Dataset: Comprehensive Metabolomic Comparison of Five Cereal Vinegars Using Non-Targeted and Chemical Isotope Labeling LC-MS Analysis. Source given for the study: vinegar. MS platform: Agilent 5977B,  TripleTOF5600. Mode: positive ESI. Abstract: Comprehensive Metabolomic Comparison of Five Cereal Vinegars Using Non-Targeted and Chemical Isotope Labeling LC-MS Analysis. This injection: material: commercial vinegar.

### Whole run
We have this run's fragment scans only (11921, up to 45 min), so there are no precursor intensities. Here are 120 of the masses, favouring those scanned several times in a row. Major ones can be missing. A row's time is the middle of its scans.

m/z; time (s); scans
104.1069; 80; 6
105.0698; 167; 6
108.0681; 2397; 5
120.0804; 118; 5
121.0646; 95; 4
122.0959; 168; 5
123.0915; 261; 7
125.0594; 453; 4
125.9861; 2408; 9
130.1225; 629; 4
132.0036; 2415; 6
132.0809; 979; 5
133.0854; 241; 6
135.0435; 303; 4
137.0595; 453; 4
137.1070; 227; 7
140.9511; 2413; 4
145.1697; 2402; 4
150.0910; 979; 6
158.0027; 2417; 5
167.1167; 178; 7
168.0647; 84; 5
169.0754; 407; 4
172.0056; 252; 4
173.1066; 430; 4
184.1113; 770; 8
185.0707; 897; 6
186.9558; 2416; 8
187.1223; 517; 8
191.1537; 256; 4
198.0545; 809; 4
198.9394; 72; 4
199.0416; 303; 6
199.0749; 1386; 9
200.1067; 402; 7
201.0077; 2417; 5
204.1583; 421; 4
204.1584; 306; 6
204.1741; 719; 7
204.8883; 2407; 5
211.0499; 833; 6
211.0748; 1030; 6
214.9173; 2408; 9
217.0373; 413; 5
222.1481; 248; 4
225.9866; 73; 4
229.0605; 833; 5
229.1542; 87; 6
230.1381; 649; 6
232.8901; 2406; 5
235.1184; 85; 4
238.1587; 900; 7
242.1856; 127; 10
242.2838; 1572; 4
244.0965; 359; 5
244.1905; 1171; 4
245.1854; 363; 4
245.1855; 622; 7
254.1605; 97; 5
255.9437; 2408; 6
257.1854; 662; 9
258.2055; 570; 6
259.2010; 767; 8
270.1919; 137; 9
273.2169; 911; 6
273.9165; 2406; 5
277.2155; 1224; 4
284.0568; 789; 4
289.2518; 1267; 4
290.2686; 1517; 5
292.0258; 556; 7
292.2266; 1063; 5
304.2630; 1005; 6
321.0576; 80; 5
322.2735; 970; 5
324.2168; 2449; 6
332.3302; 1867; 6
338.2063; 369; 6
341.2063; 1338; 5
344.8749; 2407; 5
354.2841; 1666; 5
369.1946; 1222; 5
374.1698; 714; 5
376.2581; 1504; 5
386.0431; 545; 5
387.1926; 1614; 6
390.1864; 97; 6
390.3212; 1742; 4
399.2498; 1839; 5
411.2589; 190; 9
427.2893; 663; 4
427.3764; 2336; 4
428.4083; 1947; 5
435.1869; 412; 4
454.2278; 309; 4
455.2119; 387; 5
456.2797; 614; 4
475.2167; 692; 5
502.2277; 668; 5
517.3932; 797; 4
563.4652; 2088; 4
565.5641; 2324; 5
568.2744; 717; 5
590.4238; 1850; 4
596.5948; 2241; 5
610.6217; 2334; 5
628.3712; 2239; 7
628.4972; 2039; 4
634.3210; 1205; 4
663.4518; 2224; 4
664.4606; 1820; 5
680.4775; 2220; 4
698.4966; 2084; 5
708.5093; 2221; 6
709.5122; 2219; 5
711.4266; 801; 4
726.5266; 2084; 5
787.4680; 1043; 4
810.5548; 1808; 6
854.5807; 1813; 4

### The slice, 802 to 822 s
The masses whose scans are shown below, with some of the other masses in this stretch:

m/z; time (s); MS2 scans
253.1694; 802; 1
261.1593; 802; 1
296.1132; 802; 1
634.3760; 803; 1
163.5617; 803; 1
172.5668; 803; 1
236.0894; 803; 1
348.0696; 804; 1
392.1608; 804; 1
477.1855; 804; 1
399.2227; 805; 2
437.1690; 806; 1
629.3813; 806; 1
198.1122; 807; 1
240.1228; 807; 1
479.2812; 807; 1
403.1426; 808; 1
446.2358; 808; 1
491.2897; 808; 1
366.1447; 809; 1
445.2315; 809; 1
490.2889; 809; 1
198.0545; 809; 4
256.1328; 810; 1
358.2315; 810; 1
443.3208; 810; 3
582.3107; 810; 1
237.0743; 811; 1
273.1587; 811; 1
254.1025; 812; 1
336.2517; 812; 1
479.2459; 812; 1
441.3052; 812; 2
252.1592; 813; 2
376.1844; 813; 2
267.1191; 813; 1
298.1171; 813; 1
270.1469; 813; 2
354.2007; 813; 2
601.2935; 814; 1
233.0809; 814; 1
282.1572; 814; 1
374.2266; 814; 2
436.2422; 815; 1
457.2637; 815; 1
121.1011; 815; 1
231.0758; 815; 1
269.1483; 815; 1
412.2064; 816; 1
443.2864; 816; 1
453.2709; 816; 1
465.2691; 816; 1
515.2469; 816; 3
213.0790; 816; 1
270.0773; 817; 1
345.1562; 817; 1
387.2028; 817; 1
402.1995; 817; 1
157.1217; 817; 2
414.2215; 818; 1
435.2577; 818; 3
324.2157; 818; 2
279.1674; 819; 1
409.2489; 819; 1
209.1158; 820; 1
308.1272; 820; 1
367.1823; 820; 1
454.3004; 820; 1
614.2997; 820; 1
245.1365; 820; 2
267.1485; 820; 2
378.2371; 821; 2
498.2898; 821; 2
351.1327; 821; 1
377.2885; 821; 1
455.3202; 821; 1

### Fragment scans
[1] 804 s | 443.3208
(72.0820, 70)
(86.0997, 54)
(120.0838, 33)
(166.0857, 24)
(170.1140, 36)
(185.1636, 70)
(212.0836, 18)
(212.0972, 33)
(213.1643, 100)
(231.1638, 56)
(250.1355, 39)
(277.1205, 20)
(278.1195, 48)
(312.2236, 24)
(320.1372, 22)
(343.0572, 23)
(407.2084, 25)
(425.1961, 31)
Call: Ion formula probably C22H43N4O5+. This scan alone may not settle the call.

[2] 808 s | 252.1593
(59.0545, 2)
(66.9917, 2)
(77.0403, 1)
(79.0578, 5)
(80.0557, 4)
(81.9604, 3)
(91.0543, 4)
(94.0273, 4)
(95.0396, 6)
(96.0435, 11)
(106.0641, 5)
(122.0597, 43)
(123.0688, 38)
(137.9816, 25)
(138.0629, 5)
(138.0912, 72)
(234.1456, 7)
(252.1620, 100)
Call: Candidate ion formulas, none certain: C14H22NO3+, score 0.90. If right, neutral C14H21NO3, [M+H]+. Assuming C14H22NO3+: fragments: 138.0912 C8H12NO+, 122.0597 C7H8NO+, 106.0641 C7H8N+, 96.0435 C5H6NO+, 91.0543 C7H7+.

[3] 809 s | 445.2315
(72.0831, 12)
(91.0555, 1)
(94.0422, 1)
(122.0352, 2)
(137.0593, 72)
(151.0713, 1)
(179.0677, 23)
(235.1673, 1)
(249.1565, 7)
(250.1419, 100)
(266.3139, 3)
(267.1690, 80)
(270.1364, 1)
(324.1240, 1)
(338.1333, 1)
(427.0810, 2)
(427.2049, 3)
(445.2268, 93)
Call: Candidate ion formulas, none certain: C24H33N2O6+, score 0.28.

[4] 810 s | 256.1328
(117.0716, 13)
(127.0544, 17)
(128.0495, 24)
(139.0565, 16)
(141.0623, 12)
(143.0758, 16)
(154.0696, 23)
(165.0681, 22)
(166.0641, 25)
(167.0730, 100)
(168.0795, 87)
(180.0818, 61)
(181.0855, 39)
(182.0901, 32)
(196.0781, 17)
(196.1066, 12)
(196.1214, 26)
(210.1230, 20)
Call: Likely formula C16H17NO2 ([M+H]+, ion C16H18NO2+).

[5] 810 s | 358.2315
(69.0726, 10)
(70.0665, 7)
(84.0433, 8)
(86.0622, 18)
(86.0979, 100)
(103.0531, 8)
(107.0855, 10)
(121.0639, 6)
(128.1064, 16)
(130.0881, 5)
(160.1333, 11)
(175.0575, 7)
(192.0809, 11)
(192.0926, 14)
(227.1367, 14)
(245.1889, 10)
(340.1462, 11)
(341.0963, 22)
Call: Composition C17H32N3O5+; not identified further. This scan alone may not settle the call.

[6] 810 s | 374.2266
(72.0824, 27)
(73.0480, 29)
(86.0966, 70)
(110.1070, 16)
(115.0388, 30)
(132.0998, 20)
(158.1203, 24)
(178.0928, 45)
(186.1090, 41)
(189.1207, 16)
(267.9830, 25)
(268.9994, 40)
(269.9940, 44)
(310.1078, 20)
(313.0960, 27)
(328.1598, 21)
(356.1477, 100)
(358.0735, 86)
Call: By mass alone: 115.0388 C5H7O3+, 86.0966 C5H12N+.

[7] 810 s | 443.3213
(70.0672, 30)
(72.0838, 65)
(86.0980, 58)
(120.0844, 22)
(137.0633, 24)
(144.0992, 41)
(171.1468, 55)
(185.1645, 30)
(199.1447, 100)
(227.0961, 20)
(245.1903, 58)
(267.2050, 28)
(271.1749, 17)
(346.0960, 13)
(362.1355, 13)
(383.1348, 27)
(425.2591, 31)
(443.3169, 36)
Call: Ion formula probably C22H43N4O5+. This scan alone may not settle the call.

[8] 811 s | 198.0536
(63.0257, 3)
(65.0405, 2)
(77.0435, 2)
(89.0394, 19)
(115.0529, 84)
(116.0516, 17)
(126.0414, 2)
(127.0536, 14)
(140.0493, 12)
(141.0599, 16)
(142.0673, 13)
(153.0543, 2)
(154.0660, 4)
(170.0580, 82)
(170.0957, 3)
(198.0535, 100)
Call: Ion formula probably C12H8NO2+. This ion alone may not settle the call.

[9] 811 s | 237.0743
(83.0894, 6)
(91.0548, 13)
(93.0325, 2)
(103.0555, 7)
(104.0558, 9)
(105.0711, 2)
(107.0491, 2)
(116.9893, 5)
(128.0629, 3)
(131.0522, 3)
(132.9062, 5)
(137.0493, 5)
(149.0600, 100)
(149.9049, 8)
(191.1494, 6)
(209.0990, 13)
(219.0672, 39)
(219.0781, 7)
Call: Ion formula probably C12H13O5+.
Peak assignments: 149.0600 C9H9O2+; 91.0548 C7H7+

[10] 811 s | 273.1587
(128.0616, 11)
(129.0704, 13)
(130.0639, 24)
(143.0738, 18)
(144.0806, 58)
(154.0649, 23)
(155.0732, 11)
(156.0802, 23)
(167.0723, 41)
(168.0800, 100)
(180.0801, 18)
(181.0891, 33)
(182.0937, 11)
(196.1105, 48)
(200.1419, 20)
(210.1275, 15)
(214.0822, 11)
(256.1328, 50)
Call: Comes out with scan 4, and the two masses fit one molecule, C16H17NO2, as [M+H]+ there and [M+NH4]+ here. The ion is then C16H21N2O2+.
Peak assignments: 256.1328 C16H18NO2+; 210.1275 C15H16N+; 181.0891 C13H11N+•; 180.0801 C13H10N+; 168.0800 C12H10N+; 167.0723 C12H9N+•; 156.0802 C11H10N+; 155.0732 C11H9N+•; 154.0649 C11H8N+; 144.0806 C10H10N+; 143.0738 C10H9N+•; 129.0704 C10H9+; 128.0616 C10H8+•

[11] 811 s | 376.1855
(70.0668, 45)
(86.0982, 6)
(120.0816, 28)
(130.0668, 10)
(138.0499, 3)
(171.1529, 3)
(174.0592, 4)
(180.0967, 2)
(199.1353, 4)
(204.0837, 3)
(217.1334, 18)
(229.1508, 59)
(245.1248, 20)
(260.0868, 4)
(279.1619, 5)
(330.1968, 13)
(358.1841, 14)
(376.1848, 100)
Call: Ion formula probably C17H27N3NaO5+. This ion alone may not settle the call.
Peak assignments: 376.1848 C17H27N3NaO5+ (precursor); 245.1248 C12H18N2NaO2+; 229.1508 C9H22N2NaO3+; 217.1334 C13H17N2O+; 204.0837 C6H15NNaO5+; 120.0816 C8H10N+

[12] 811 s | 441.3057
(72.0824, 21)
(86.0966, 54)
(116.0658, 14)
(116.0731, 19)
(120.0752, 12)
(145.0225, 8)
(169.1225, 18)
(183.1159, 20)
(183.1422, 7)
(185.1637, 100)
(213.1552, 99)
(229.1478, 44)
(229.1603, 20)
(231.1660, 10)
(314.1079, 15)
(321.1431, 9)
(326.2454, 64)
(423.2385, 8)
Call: Ion formula probably C22H41N4O5+.
Peak assignments: 229.1603 C16H21O+; 229.1478 C15H19NO+•; 185.1637 C10H21N2O+; 183.1159 C14H15+; 169.1225 C10H17O2+; 86.0966 C5H12N+

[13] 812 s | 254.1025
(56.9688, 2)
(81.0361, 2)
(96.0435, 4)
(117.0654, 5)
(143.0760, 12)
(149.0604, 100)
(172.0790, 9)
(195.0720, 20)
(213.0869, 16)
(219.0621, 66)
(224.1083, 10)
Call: Ion formula probably C12H16NO5+. This ion alone may not settle the call.

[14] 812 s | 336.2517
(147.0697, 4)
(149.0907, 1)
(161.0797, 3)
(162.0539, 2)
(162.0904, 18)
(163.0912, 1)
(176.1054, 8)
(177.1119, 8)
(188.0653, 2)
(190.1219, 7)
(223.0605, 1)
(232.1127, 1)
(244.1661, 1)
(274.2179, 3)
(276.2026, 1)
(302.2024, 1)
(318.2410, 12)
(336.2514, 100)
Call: Ion formula probably C20H34NO3+.
Peak assignments: 336.2514 C20H34NO3+ (precursor); 318.2410 C20H32NO2+; 274.2179 C18H28NO+; 190.1219 C12H16NO+; 162.0904 C10H12NO+

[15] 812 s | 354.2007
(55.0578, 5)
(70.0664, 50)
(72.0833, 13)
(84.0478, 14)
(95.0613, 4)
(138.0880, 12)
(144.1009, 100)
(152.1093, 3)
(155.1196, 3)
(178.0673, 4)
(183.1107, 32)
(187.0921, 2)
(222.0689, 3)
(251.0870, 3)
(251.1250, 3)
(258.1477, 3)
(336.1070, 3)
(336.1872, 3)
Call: Ion formula probably C17H28N3O5+. The call may need more than this one scan.
Peak assignments: 144.1009 C7H14NO2+; 138.0880 C3H12N3O3+

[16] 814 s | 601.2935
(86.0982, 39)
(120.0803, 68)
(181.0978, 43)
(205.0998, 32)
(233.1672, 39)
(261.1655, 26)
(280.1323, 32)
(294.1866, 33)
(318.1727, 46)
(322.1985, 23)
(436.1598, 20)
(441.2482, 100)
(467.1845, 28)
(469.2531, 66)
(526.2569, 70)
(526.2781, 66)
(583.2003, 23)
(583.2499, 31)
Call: Precursor loses C5H8O4 to 469.2531. By mass alone: 120.0803 C8H10N+.

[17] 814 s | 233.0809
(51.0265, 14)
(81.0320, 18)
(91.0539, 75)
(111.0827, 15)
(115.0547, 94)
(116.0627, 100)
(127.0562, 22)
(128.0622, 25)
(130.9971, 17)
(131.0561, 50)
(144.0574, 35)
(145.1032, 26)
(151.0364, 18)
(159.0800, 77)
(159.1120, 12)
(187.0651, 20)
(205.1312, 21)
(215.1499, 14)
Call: Likely formula C13H12O4 ([M+H]+, ion C13H13O4+).
Peak assignments: 159.0800 C11H11O+; 144.0574 C10H8O+•; 128.0622 C10H8+•; 116.0627 C9H8+•; 115.0547 C9H7+; 91.0539 C7H7+

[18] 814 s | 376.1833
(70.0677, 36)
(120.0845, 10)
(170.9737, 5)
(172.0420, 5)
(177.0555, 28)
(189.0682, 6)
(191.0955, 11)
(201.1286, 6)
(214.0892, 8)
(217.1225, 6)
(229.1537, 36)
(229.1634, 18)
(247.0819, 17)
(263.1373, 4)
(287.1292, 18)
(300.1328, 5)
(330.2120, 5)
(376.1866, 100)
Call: Ion formula probably C17H27N3NaO5+. This ion alone may not settle the call.
Peak assignments: 376.1866 C17H27N3NaO5+ (precursor); 247.0819 C11H14NNaO4+•; 217.1225 C14H17O2+; 201.1286 C14H17O+; 191.0955 C11H13NO2+•; 177.0555 C10H9O3+

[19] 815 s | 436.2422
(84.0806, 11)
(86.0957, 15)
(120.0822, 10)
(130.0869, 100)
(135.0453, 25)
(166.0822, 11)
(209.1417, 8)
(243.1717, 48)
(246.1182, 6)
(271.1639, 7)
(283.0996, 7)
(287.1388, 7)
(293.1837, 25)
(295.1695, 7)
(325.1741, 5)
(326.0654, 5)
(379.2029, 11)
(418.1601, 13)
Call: Likely formula C22H33N3O6 ([M+H]+, ion C22H34N3O6+).
Peak assignments: 325.1741 C16H25N2O5+; 295.1695 C20H23O2+; 287.1388 C16H19N2O3+; 271.1639 C13H23N2O4+; 243.1717 C12H23N2O3+; 166.0822 C4H12N3O4+; 135.0453 C8H7O2+; 130.0869 C6H12NO2+; 86.0957 C5H12N+; 84.0806 C5H10N+
Candidates for C22H33N3O6 [M+H]+, with the chance of each: CCOC(=O)CCC(N)C(=O)NC(C(=O)NC(Cc1ccccc1)C(=O)O)C(C)CC (in silico): 11%; not listed: 89%

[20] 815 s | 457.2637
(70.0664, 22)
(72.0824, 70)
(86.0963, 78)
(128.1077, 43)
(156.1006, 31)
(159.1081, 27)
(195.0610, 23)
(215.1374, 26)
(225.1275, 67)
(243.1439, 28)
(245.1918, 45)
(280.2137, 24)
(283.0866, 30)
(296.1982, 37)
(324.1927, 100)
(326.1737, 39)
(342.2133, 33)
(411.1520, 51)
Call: Ion formula probably C21H37N4O7+.
Peak assignments: 324.1927 C16H26N3O4+; 296.1982 C15H26N3O3+; 280.2137 C13H30NO5+; 245.1918 C17H25O+; 243.1439 C10H19N4O3+; 225.1275 C16H17O+; 195.0610 C5H11N2O6+; 128.1077 C7H14NO+; 86.0963 C5H12N+

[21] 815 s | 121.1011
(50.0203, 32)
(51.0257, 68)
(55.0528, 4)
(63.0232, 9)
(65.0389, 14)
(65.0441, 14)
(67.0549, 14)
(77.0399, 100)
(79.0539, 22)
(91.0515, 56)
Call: Composition C9H13+; not identified further. Much of the strong signal is not assigned to this ion.

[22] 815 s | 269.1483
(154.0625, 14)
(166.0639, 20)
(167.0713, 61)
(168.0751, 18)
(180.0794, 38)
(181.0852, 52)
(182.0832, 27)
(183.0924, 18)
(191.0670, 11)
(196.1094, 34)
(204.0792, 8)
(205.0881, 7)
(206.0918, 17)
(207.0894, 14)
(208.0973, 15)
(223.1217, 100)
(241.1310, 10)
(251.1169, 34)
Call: Likely calcium adduct ion: CaC13H27NS+.

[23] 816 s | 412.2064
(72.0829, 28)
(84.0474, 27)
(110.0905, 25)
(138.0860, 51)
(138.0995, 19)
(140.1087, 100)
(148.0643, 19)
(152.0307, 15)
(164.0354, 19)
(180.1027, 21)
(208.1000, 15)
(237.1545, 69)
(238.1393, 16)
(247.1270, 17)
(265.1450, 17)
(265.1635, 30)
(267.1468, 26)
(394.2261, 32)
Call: Unassigned.

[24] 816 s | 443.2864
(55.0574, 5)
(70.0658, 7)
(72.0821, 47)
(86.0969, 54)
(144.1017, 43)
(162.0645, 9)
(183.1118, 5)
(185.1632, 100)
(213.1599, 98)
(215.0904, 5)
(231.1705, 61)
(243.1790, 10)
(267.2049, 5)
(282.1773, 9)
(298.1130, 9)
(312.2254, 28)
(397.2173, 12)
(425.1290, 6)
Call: By mass alone: 86.0969 C5H12N+, 70.0658 C4H8N+.

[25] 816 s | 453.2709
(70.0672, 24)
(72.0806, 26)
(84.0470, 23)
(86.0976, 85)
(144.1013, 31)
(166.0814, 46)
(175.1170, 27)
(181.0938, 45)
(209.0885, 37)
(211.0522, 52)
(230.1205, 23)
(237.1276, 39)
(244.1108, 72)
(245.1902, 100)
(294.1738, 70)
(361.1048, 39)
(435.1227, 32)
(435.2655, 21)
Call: By mass alone: 86.0976 C5H12N+, 72.0806 C4H10N+.

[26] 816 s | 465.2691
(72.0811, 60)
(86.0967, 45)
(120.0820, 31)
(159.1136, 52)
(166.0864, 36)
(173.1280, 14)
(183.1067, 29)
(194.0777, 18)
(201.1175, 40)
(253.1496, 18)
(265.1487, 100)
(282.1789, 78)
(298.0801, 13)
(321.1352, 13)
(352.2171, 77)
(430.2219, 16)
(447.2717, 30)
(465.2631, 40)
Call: Ion formula probably C23H37N4O6+.
Peak assignments: 352.2171 C22H28N2O2+•; 321.1352 C17H21O6+; 253.1496 C8H21N4O5+; 194.0777 C5H12N3O5+; 173.1280 C8H17N2O2+; 166.0864 C9H12NO2+; 159.1136 C7H15N2O2+; 120.0820 C8H10N+; 86.0967 C5H12N+; 72.0811 C4H10N+

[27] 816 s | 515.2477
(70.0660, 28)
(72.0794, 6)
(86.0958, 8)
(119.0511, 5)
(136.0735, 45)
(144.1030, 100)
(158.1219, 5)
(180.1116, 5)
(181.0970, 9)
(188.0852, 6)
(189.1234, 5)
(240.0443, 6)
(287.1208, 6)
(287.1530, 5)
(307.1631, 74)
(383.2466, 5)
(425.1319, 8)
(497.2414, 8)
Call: By mass alone: 144.1030 C7H14NO2+, 86.0958 C5H12N+, 70.0660 C4H8N+.

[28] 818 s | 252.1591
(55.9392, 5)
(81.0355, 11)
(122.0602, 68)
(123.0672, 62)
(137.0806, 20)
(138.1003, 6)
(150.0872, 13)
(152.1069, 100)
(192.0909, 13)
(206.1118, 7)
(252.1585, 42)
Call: Likely formula C14H21NO3 ([M+H]+, ion C14H22NO3+).
Peak assignments: 252.1585 C14H22NO3+ (precursor); 152.1069 C9H14NO+; 123.0672 C7H9NO+•; 122.0602 C7H8NO+

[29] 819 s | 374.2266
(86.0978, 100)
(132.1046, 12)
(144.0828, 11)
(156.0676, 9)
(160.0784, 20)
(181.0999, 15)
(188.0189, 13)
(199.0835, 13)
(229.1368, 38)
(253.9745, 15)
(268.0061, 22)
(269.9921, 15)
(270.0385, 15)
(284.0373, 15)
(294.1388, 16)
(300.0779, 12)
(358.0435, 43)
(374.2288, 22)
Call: Ion formula probably C17H32N3O6+. This ion alone may not settle the call.

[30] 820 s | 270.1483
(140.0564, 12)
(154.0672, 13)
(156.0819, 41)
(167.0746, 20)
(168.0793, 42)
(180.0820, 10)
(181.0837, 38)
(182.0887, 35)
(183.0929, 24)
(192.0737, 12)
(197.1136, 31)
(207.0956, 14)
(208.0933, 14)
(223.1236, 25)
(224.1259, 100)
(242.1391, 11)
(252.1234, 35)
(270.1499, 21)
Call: Likely formula C17H19NO2 ([M+H]+, ion C17H20NO2+). Much of the strong signal is not assigned to this ion.

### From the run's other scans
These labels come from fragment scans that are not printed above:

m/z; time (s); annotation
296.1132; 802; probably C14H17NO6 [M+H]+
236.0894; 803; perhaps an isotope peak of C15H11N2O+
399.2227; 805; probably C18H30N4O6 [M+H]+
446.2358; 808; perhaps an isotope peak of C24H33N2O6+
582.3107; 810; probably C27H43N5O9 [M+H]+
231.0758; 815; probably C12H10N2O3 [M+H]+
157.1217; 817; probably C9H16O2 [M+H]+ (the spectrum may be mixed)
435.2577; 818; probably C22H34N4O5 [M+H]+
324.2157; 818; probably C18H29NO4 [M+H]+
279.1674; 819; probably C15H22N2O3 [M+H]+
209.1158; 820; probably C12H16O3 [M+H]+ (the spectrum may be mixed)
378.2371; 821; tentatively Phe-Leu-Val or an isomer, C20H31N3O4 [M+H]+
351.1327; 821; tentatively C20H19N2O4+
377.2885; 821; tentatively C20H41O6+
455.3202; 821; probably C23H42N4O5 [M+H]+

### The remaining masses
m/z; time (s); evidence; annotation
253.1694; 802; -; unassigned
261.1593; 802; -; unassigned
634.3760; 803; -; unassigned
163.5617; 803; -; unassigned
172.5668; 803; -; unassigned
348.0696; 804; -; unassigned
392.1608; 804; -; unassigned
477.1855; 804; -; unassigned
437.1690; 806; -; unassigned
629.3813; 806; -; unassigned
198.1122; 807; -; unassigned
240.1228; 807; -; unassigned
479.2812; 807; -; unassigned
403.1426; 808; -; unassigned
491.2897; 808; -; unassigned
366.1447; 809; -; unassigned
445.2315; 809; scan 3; unassigned
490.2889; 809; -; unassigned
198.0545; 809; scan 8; tentatively C12H8NO2+
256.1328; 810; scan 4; probably C16H17NO2 [M+H]+
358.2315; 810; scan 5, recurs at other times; probably C17H32N3O5+ (perhaps background, or a peak's tail)
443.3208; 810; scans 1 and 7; tentatively C22H43N4O5+
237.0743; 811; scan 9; tentatively C12H13O5+
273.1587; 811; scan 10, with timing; probably [M+NH4]+ of the molecule that gives 256.1328 (C16H17NO2)
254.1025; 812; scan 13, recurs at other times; tentatively C12H16NO5+ (perhaps background, or a peak's tail)
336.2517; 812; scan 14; tentatively C20H34NO3+
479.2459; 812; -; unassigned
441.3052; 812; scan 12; tentatively C22H41N4O5+
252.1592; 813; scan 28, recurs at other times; probably C14H21NO3 [M+H]+ (perhaps background, or a peak's tail)
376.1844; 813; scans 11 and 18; tentatively C17H27N3NaO5+
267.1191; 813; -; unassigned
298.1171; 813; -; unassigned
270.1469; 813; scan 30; probably C17H19NO2 [M+H]+ (the spectrum may be mixed)
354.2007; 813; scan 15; tentatively C17H28N3O5+
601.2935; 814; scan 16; unassigned
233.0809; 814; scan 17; probably C13H12O4 [M+H]+
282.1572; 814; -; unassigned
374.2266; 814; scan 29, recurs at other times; tentatively C17H32N3O6+ (perhaps background, or a peak's tail)
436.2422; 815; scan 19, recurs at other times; probably C22H33N3O6 [M+H]+ (perhaps background, or a peak's tail)
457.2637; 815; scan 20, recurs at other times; tentatively C21H37N4O7+ (perhaps background, or a peak's tail)
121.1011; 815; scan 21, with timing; probably [M+H-2H2O]+ of the molecule that gives 157.1217 (C9H16O2)
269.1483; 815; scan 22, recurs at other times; probably a calcium adduct ion (perhaps background, or a peak's tail)
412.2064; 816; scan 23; unassigned
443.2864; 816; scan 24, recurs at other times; unassigned (perhaps background, or a peak's tail)
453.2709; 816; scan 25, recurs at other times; unassigned (perhaps background, or a peak's tail)
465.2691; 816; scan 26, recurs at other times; tentatively C23H37N4O6+ (perhaps background, or a peak's tail)
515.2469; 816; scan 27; unassigned
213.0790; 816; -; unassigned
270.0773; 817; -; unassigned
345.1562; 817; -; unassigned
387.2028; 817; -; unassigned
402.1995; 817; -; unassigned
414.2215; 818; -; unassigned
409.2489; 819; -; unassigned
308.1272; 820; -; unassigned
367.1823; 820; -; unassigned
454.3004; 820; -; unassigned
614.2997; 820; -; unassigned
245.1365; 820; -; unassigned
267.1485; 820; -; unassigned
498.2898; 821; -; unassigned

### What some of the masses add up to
- At 810 s, 2 masses probably come from one molecule, C16H17NO2: 256.1328 [M+H]+ and 273.1587 [M+NH4]+.
- At 817 s, 2 masses probably come from one molecule, C9H16O2: 157.1217 [M+H]+ and 121.1011 [M+H-2H2O]+.